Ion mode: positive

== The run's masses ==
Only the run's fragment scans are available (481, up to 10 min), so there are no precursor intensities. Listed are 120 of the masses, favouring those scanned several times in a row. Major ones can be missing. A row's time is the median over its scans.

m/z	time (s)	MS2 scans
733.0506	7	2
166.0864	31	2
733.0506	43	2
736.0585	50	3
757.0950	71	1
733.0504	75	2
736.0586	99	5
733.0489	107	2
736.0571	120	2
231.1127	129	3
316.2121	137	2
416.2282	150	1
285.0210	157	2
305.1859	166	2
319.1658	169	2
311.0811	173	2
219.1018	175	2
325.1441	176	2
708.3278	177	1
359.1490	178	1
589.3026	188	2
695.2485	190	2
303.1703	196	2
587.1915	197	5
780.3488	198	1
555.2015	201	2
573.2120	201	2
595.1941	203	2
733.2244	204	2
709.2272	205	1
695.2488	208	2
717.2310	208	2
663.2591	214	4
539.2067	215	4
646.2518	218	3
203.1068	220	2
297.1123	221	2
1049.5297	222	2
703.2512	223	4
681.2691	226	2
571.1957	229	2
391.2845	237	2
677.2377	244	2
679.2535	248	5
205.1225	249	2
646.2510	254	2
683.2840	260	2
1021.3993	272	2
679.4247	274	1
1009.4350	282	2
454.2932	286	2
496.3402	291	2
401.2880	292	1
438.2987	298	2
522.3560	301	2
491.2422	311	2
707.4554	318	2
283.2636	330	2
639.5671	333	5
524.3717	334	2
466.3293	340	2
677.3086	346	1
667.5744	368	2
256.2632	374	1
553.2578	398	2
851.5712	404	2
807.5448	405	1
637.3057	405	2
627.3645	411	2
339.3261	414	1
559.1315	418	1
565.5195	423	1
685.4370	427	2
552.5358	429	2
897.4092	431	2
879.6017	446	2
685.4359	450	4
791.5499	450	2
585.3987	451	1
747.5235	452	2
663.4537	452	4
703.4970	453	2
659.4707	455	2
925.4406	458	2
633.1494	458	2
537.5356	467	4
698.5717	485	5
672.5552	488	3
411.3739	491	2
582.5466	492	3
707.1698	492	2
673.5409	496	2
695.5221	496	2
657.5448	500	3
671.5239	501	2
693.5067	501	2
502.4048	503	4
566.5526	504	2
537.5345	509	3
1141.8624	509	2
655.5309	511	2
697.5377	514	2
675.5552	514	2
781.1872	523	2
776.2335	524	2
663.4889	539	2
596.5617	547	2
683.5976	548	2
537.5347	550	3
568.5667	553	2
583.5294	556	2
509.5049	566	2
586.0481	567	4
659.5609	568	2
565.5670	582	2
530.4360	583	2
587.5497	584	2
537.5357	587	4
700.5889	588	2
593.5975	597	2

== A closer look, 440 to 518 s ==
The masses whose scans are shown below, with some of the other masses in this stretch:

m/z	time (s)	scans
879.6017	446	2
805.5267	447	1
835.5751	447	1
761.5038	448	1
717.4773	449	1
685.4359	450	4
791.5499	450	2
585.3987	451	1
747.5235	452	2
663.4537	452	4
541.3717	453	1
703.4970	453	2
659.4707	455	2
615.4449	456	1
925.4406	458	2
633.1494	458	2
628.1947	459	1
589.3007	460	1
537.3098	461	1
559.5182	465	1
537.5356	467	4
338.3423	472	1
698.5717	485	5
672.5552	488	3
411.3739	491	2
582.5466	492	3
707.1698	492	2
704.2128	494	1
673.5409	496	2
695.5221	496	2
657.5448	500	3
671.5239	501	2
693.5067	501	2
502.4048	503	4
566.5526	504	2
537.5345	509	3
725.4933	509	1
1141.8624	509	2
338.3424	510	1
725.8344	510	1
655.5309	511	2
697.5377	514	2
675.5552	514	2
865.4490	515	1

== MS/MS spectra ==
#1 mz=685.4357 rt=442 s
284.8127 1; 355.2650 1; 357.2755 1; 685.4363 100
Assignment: Ion formula C42H63NaO4P+; adduct and structure open. Another ion of the same compound would help confirm this.

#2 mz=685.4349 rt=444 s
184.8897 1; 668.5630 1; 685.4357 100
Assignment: Ion formula C42H63NaO4P+; adduct and structure open. Another ion of the same compound would help confirm this.

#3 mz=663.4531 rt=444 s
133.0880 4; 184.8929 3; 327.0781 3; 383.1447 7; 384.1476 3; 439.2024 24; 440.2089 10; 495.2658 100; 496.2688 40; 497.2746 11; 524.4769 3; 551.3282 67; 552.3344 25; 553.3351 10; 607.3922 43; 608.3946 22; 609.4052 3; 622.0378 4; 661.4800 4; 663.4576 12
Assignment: [M+H]+ of Tris(2,4-di-tert-butylphenyl)phosphate (C42H63O4P); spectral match. CC(C)(C)c1ccc(OP(=O)(Oc2ccc(C(C)(C)C)cc2C(C)(C)C)Oc2ccc(C(C)(C)C)cc2C(C)(C)C)c(C(C)(C)C)c1. (Organic phosphoric acids and derivatives).
Annotated peaks:
327.0781 C18H16O4P+
439.2024 C26H32O4P+
495.2658 C30H40O4P+
551.3282 C34H48O4P+
607.3922 C38H56O4P+ loss of C4H8
663.4576 C42H64O4P+ precursor

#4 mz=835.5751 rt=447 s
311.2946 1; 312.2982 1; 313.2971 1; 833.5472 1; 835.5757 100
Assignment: Ion formula probably C42H84NaO14+. Another ion of the same compound would help confirm this.

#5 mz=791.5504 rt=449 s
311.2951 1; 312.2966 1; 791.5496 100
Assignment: Tentatively CCCCCCCCCCCCCCCCCC(=O)OCCOCCOCCOCCOCCOCCOCCOCCOCCOCCOCCO or a related isomer (C40H80O13, [M+Na]+). Another ion of the same compound would help confirm this.
Annotated peaks:
311.2951 C20H39O2+
791.5496 C40H80NaO13+ precursor

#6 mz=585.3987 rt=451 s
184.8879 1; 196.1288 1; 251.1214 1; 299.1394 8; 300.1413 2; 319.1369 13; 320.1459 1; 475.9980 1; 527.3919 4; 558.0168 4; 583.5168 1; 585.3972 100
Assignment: [M+Na]+ of C30H58O9; probably CCCCCCCCCCCCCCCCCC(=O)OCCOCCOCCOCCOCCOCC(=O)O or a near isomer. Likely class: Carboxylic acids and derivatives.
Annotated peaks:
319.1369 C12H24NaO8+
527.3919 C28H56NaO7+ loss of C2H2O2
585.3972 C30H58NaO9+ precursor

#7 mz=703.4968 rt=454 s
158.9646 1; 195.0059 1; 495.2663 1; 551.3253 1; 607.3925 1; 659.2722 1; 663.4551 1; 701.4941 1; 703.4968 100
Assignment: Ion formula C36H72NaO11+; adduct and structure open. Another ion of the same compound would help confirm this.

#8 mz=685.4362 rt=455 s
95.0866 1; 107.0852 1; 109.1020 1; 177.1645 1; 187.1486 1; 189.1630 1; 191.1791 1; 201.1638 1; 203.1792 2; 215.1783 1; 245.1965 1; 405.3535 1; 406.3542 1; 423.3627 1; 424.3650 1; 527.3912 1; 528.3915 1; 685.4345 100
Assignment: Elutes with scan 3, and the two masses fit one molecule, C42H63O4P, as [M+H]+ there and [M+Na]+ here. [M+Na]+ of C42H63O4P; probably Tris(2,4-di-tert-butylphenyl)phosphate, CC(C)(C)c1ccc(OP(=O)(Oc2ccc(C(C)(C)C)cc2C(C)(C)C)Oc2ccc(C(C)(C)C)cc2C(C)(C)C)c(C(C)(C)C)c1 or a near isomer. Another ion of the same compound would help confirm this.
Annotated peaks:
107.0852 C8H11+
109.1020 C8H13+
177.1645 C13H21+
187.1486 C14H19+
189.1630 C14H21+
191.1791 C14H23+
201.1638 C15H21+
203.1792 C15H23+
423.3627 C30H47O+
685.4345 C42H63NaO4P+ precursor

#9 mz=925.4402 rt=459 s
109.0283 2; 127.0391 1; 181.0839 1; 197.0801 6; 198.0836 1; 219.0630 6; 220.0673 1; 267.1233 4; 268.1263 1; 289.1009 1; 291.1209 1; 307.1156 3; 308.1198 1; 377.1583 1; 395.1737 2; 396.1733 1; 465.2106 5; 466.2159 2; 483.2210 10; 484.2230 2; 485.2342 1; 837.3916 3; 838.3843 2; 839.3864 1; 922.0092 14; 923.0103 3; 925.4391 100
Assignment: Ion formula probably C44H70NaO19+. Likely class: Organooxygen compounds.
Annotated peaks:
109.0283 C6H5O2+
127.0391 C6H7O3+
181.0839 C8H14NaO3+
197.0801 C10H13O4+
219.0630 C10H12NaO4+
267.1233 C14H19O5+
289.1009 C23H13+
291.1209 C14H20NaO5+
307.1156 C14H20NaO6+
837.3916 C42H61O17+
925.4391 C44H70NaO19+ precursor

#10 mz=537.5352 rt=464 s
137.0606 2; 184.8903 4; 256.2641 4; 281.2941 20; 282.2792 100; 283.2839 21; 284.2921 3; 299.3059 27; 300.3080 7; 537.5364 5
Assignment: Tentatively N-[2-(hexadecanoylamino)ethyl]hexadecanamide, CCCCCCCCCCCCCCCC(=O)NCCNC(=O)CCCCCCCCCCCCCCC or a related isomer (C34H68N2O2, [M+H]+).
Annotated peaks:
282.2792 C18H36NO+
299.3059 C18H39N2O+
537.5364 C34H69N2O2+ precursor

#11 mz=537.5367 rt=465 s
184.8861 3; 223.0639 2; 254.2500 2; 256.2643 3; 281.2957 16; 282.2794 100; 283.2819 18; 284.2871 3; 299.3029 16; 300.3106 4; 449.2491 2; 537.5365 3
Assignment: Tentatively N-[2-(hexadecanoylamino)ethyl]hexadecanamide, CCCCCCCCCCCCCCCC(=O)NCCNC(=O)CCCCCCCCCCCCCCC or a related isomer (C34H68N2O2, [M+H]+). This scan alone may not settle the call.
Annotated peaks:
281.2957 C18H37N2+
282.2794 C18H36NO+
537.5365 C34H69N2O2+ precursor

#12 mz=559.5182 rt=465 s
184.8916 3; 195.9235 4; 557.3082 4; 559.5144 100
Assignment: Comes out with scan 10, and the two masses fit one molecule, C34H68N2O2, as [M+H]+ there and [M+Na]+ here. The ion is then C34H68N2NaO2+.

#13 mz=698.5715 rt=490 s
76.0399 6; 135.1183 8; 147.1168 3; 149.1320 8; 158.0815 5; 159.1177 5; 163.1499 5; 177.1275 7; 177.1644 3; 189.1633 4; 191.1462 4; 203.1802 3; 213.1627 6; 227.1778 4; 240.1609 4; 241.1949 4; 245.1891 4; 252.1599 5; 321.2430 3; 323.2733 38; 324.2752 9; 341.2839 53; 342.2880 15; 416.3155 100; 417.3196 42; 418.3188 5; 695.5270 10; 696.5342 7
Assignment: Tentatively CCCCCCCCC=CCCCCCCCC(=O)OC1CCC2(C)C(CCC3C2CCC2(C)C(C(C)CCC(=O)NCC(=O)O)CCC32)C1 or a related isomer (C44H75NO5, [M+H]+). Likely class: Steroids and steroid derivatives.
Annotated peaks:
76.0399 C2H6NO2+
149.1320 C11H17+
158.0815 C7H12NO3+
159.1177 C12H15+
177.1275 C12H17O+
245.1891 C17H25O+
252.1599 C14H22NO3+
323.2733 C24H35+
341.2839 C24H37O+
416.3155 C26H42NO3+

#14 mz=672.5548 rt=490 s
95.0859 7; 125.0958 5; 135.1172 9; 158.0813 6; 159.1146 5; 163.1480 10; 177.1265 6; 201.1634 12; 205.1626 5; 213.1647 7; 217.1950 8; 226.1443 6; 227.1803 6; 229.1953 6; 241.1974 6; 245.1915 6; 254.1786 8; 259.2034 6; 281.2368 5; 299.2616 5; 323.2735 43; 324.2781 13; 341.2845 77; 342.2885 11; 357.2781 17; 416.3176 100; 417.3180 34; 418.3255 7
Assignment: Tentatively CCCCCCCCCCCCCCCC(=O)OC1CCC2(C)C(CCC3C2CCC2(C)C(C(C)CCC(=O)NCC(=O)O)CCC32)C1 or a related isomer (C42H73NO5, [M+H]+).
Annotated peaks:
95.0859 C7H11+
125.0958 C8H13O+
135.1172 C10H15+
158.0813 C7H12NO3+
163.1480 C12H19+
177.1265 C12H17O+
201.1634 C15H21+
213.1647 C16H21+
217.1950 C16H25+
226.1443 C12H20NO3+
227.1803 C17H23+
229.1953 C17H25+
323.2735 C24H35+
341.2845 C24H37O+
357.2781 C24H37O2+
416.3176 C26H42NO3+

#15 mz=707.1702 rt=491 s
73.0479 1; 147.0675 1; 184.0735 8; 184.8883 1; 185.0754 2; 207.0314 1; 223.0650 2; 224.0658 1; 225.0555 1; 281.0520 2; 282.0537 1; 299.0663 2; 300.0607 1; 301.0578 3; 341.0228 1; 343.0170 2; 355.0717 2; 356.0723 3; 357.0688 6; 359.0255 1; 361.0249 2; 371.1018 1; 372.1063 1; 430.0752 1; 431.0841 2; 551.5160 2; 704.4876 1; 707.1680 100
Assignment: No annotation.

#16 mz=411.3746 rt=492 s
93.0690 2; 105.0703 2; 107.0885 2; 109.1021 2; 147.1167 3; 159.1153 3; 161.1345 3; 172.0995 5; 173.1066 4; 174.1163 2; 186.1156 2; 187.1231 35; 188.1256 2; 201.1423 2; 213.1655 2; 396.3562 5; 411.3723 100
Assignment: Low-mass fragments fit 147.1167 C11H15+, 105.0703 C8H9+. Ranked ion formulas (unconfirmed): C28H47N2+ 0.24.

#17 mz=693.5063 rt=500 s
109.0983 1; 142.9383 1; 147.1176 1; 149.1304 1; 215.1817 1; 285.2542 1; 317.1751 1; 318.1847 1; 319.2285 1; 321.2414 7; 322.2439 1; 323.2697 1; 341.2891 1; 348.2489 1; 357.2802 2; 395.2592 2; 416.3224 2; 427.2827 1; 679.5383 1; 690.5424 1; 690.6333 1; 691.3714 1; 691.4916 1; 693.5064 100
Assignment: Ion formula C42H70NaO6+; adduct and structure open. Another ion of the same compound would help confirm this.

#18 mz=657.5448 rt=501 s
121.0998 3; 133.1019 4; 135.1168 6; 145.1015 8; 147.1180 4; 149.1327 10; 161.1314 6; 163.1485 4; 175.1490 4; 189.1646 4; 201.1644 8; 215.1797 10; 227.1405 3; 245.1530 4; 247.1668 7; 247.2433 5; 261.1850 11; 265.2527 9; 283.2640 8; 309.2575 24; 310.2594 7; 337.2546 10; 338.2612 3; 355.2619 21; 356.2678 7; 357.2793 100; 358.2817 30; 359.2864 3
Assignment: Likely formula C42H72O5 ([M+H]+, ion C42H73O5+). Likely class: Steroids and steroid derivatives.
Annotated peaks:
135.1168 C10H15+
145.1015 C11H13+
149.1327 C11H17+
201.1644 C15H21+
215.1797 C16H23+
261.1850 C17H25O2+
265.2527 C18H33O+
283.2640 C18H35O2+
309.2575 C23H33+
357.2793 C24H37O2+

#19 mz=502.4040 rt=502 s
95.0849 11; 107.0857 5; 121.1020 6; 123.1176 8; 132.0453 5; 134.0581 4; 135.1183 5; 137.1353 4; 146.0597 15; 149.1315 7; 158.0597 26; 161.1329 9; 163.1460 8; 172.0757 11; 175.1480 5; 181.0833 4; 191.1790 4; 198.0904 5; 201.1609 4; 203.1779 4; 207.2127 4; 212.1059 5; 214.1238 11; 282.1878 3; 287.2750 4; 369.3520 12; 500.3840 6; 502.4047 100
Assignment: Ion formula probably C35H52NO+.
Structure candidates for C35H51NO [M+H]+, most likely first:
CC(C)CCCC(C)C1CCC2C3CC=C4CC(C5C(=O)Nc6ccccc65)CCC4(C)C3CCC12C (in silico): 9%
CC(C)CCCC(C)C1CCC2C3CC=C4CC(c5c[nH]c6ccc(O)cc56)CCC4(C)C3CCC12C (in silico): 3%
something else: 88%
Annotated peaks:
95.0849 C7H11+
107.0857 C8H11+
121.1020 C9H13+
123.1176 C9H15+
132.0453 C8H6NO+
146.0597 C9H8NO+
158.0597 C10H8NO+
161.1329 C12H17+
172.0757 C11H10NO+
175.1480 C13H19+
191.1790 C14H23+
369.3520 C27H45+
502.4047 C35H52NO+ precursor

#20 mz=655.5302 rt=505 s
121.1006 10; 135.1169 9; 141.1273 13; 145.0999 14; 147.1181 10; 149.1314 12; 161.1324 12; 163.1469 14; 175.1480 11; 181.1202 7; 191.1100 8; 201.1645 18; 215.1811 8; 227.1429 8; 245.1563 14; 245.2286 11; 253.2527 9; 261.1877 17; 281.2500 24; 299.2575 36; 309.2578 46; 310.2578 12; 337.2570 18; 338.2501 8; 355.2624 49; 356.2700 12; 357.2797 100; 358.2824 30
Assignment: [M+H]+ of C42H70O5; probably CCCCCC=CCC=CCCCCCCCC(=O)OC1CCC2(C)C(CCC3C2CC(O)C2(C)C(C(C)CCC(=O)O)CCC32)C1 or a near isomer. This scan alone may not settle the call.
Structure candidates for C42H70O5 [M+H]+, most likely first:
CCCCCC=CCC=CCCCCCCCC(=O)OC1CCC2(C)C(CCC3C2CC(O)C2(C)C(C(C)CCC(=O)O)CCC32)C1: 28%
CCCCCC=CCC=CCCCCCCCC(=O)OC1CCC2(C)C(C1)CC(O)C1C2CCC2(C)C(C(C)CCC(=O)O)CCC12 (in silico): 4%
something else: 68%
Annotated peaks:
121.1006 C9H13+
135.1169 C10H15+
141.1273 C9H17O+
161.1324 C12H17+
175.1480 C13H19+
201.1645 C15H21+
227.1429 C16H19O+
253.2527 C17H33O+
299.2575 C18H35O3+
309.2578 C23H33+
355.2624 C24H35O2+
356.2700 C24H36O2+•
357.2797 C24H37O2+

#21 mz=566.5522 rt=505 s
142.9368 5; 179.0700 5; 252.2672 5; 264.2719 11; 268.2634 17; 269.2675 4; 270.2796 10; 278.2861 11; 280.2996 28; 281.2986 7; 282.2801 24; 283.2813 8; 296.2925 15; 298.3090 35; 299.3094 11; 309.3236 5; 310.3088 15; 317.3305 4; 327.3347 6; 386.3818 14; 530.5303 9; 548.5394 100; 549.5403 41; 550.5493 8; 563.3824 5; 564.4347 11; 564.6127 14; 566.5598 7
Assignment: Likely formula C36H71NO3 ([M+H]+, ion C36H72NO3+). This scan alone may not settle the call.
Annotated peaks:
268.2634 C17H34NO+
270.2796 C17H36NO+
280.2996 C19H38N+
282.2801 C18H36NO+
530.5303 C36H68NO+ loss of 2 H2O
548.5394 C36H70NO2+ loss of H2O

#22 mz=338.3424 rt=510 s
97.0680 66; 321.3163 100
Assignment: Ion formula C22H44NO+; adduct and structure open. This scan alone may not settle the call.
Annotated peaks:
321.3163 C22H41O+ loss of NH3

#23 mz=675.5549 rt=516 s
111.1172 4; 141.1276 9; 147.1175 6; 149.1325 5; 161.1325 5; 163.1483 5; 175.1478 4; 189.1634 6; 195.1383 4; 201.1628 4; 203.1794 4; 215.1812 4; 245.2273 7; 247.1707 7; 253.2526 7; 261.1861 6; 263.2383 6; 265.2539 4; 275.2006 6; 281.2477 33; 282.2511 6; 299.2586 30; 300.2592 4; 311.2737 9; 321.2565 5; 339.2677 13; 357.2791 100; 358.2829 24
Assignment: Ion formula probably C42H75O6+. Likely class: Steroids and steroid derivatives. This scan alone may not settle the call.
Annotated peaks:
111.1172 C8H15+
141.1276 C9H17O+
147.1175 C11H15+
149.1325 C11H17+
161.1325 C12H17+
163.1483 C12H19+
175.1478 C13H19+
189.1634 C14H21+
195.1383 C12H19O2+
203.1794 C15H23+
245.2273 C18H29+
253.2526 C17H33O+
275.2006 C18H27O2+
281.2477 C18H33O2+
299.2586 C18H35O3+
311.2737 C23H35+
339.2677 C24H35O+
357.2791 C24H37O2+

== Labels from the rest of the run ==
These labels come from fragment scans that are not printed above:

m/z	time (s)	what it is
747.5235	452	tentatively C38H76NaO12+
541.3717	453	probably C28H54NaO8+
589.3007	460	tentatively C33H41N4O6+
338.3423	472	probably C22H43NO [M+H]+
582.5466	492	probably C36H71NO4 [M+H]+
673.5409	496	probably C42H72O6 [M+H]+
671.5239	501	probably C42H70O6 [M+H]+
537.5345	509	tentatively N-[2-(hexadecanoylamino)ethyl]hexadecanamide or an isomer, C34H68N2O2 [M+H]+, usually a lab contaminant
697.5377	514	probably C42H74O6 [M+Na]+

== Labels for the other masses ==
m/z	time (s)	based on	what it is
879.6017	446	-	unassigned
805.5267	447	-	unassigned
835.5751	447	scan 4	tentatively C42H84NaO14+
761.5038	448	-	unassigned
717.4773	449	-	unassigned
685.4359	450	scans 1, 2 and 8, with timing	probably [M+Na]+ of the molecule that gives 663.4537 (putatively Tris(2,4-di-tert-butylphenyl)phosphate), usually a lab contaminant
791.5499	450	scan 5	tentatively CCCCCCCCCCCCCCCCCC(=O)OCCOCCOCCOCCOCCOCCOCCOCCOCCOCCOCCO or an isomer, C40H80O13 [M+Na]+, usually a lab contaminant
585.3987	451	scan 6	likely CCCCCCCCCCCCCCCCCC(=O)OCCOCCOCCOCCOCCOCC(=O)O or an isomer, C30H58O9 [M+Na]+, usually a lab contaminant
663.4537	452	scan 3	putatively Tris(2,4-di-tert-butylphenyl)phosphate, C42H63O4P [M+H]+, usually a lab contaminant
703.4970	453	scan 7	probably C36H72NaO11+
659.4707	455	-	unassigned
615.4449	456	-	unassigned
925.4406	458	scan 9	tentatively C44H70NaO19+
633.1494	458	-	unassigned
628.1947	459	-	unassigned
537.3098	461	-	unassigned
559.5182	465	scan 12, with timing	probably [M+Na]+ of the molecule that gives 537.5356 (tentatively N-[2-(hexadecanoylamino)ethyl]hexadecanamide or an isomer), usually a lab contaminant
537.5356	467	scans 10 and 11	tentatively N-[2-(hexadecanoylamino)ethyl]hexadecanamide or an isomer, C34H68N2O2 [M+H]+, usually a lab contaminant
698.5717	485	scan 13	tentatively CCCCCCCCC=CCCCCCCCC(=O)OC1CCC2(C)C(CCC3C2CCC2(C)C(C(C)CCC(=O)NCC(=O)O)CCC32)C1 or an isomer, C44H75NO5 [M+H]+
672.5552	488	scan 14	tentatively CCCCCCCCCCCCCCCC(=O)OC1CCC2(C)C(CCC3C2CCC2(C)C(C(C)CCC(=O)NCC(=O)O)CCC32)C1 or an isomer, C42H73NO5 [M+H]+
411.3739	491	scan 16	unassigned
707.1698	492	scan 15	unassigned
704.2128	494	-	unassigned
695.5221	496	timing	probably [M+Na]+ of the molecule that gives 673.5409 (C42H72O6)
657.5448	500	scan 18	probably C42H72O5 [M+H]+
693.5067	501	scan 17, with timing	probably [M+Na]+ of the molecule that gives 671.5239 (C42H70O6)
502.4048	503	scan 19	tentatively C35H52NO+
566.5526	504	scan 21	probably C36H71NO3 [M+H]+
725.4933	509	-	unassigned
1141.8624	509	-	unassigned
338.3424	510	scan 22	probably C22H44NO+
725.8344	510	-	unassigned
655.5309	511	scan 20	likely CCCCCC=CCC=CCCCCCCCC(=O)OC1CCC2(C)C(CCC3C2CC(O)C2(C)C(C(C)CCC(=O)O)CCC32)C1 or an isomer, C42H70O5 [M+H]+
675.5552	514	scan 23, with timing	probably [M+H]+ of the molecule that gives 697.5377 (C42H74O6)
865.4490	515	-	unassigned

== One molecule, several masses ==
- At 452 s, 2 masses probably come from one molecule, putatively Tris(2,4-di-tert-butylphenyl)phosphate (C42H63O4P), usually a lab contaminant: 663.4537 [M+H]+ and 685.4359 [M+Na]+.
- At 467 s, 2 masses probably come from one molecule, tentatively N-[2-(hexadecanoylamino)ethyl]hexadecanamide or an isomer (C34H68N2O2), usually a lab contaminant: 537.5356 [M+H]+ and 559.5182 [M+Na]+.
- At 496 s, 2 masses probably come from one molecule, C42H72O6: 673.5409 [M+H]+ and 695.5221 [M+Na]+.
- At 501 s, 2 masses probably come from one molecule, C42H70O6: 671.5239 [M+H]+ and 693.5067 [M+Na]+.
- At 514 s, 2 masses probably come from one molecule, C42H74O6: 697.5377 [M+Na]+ and 675.5552 [M+H]+.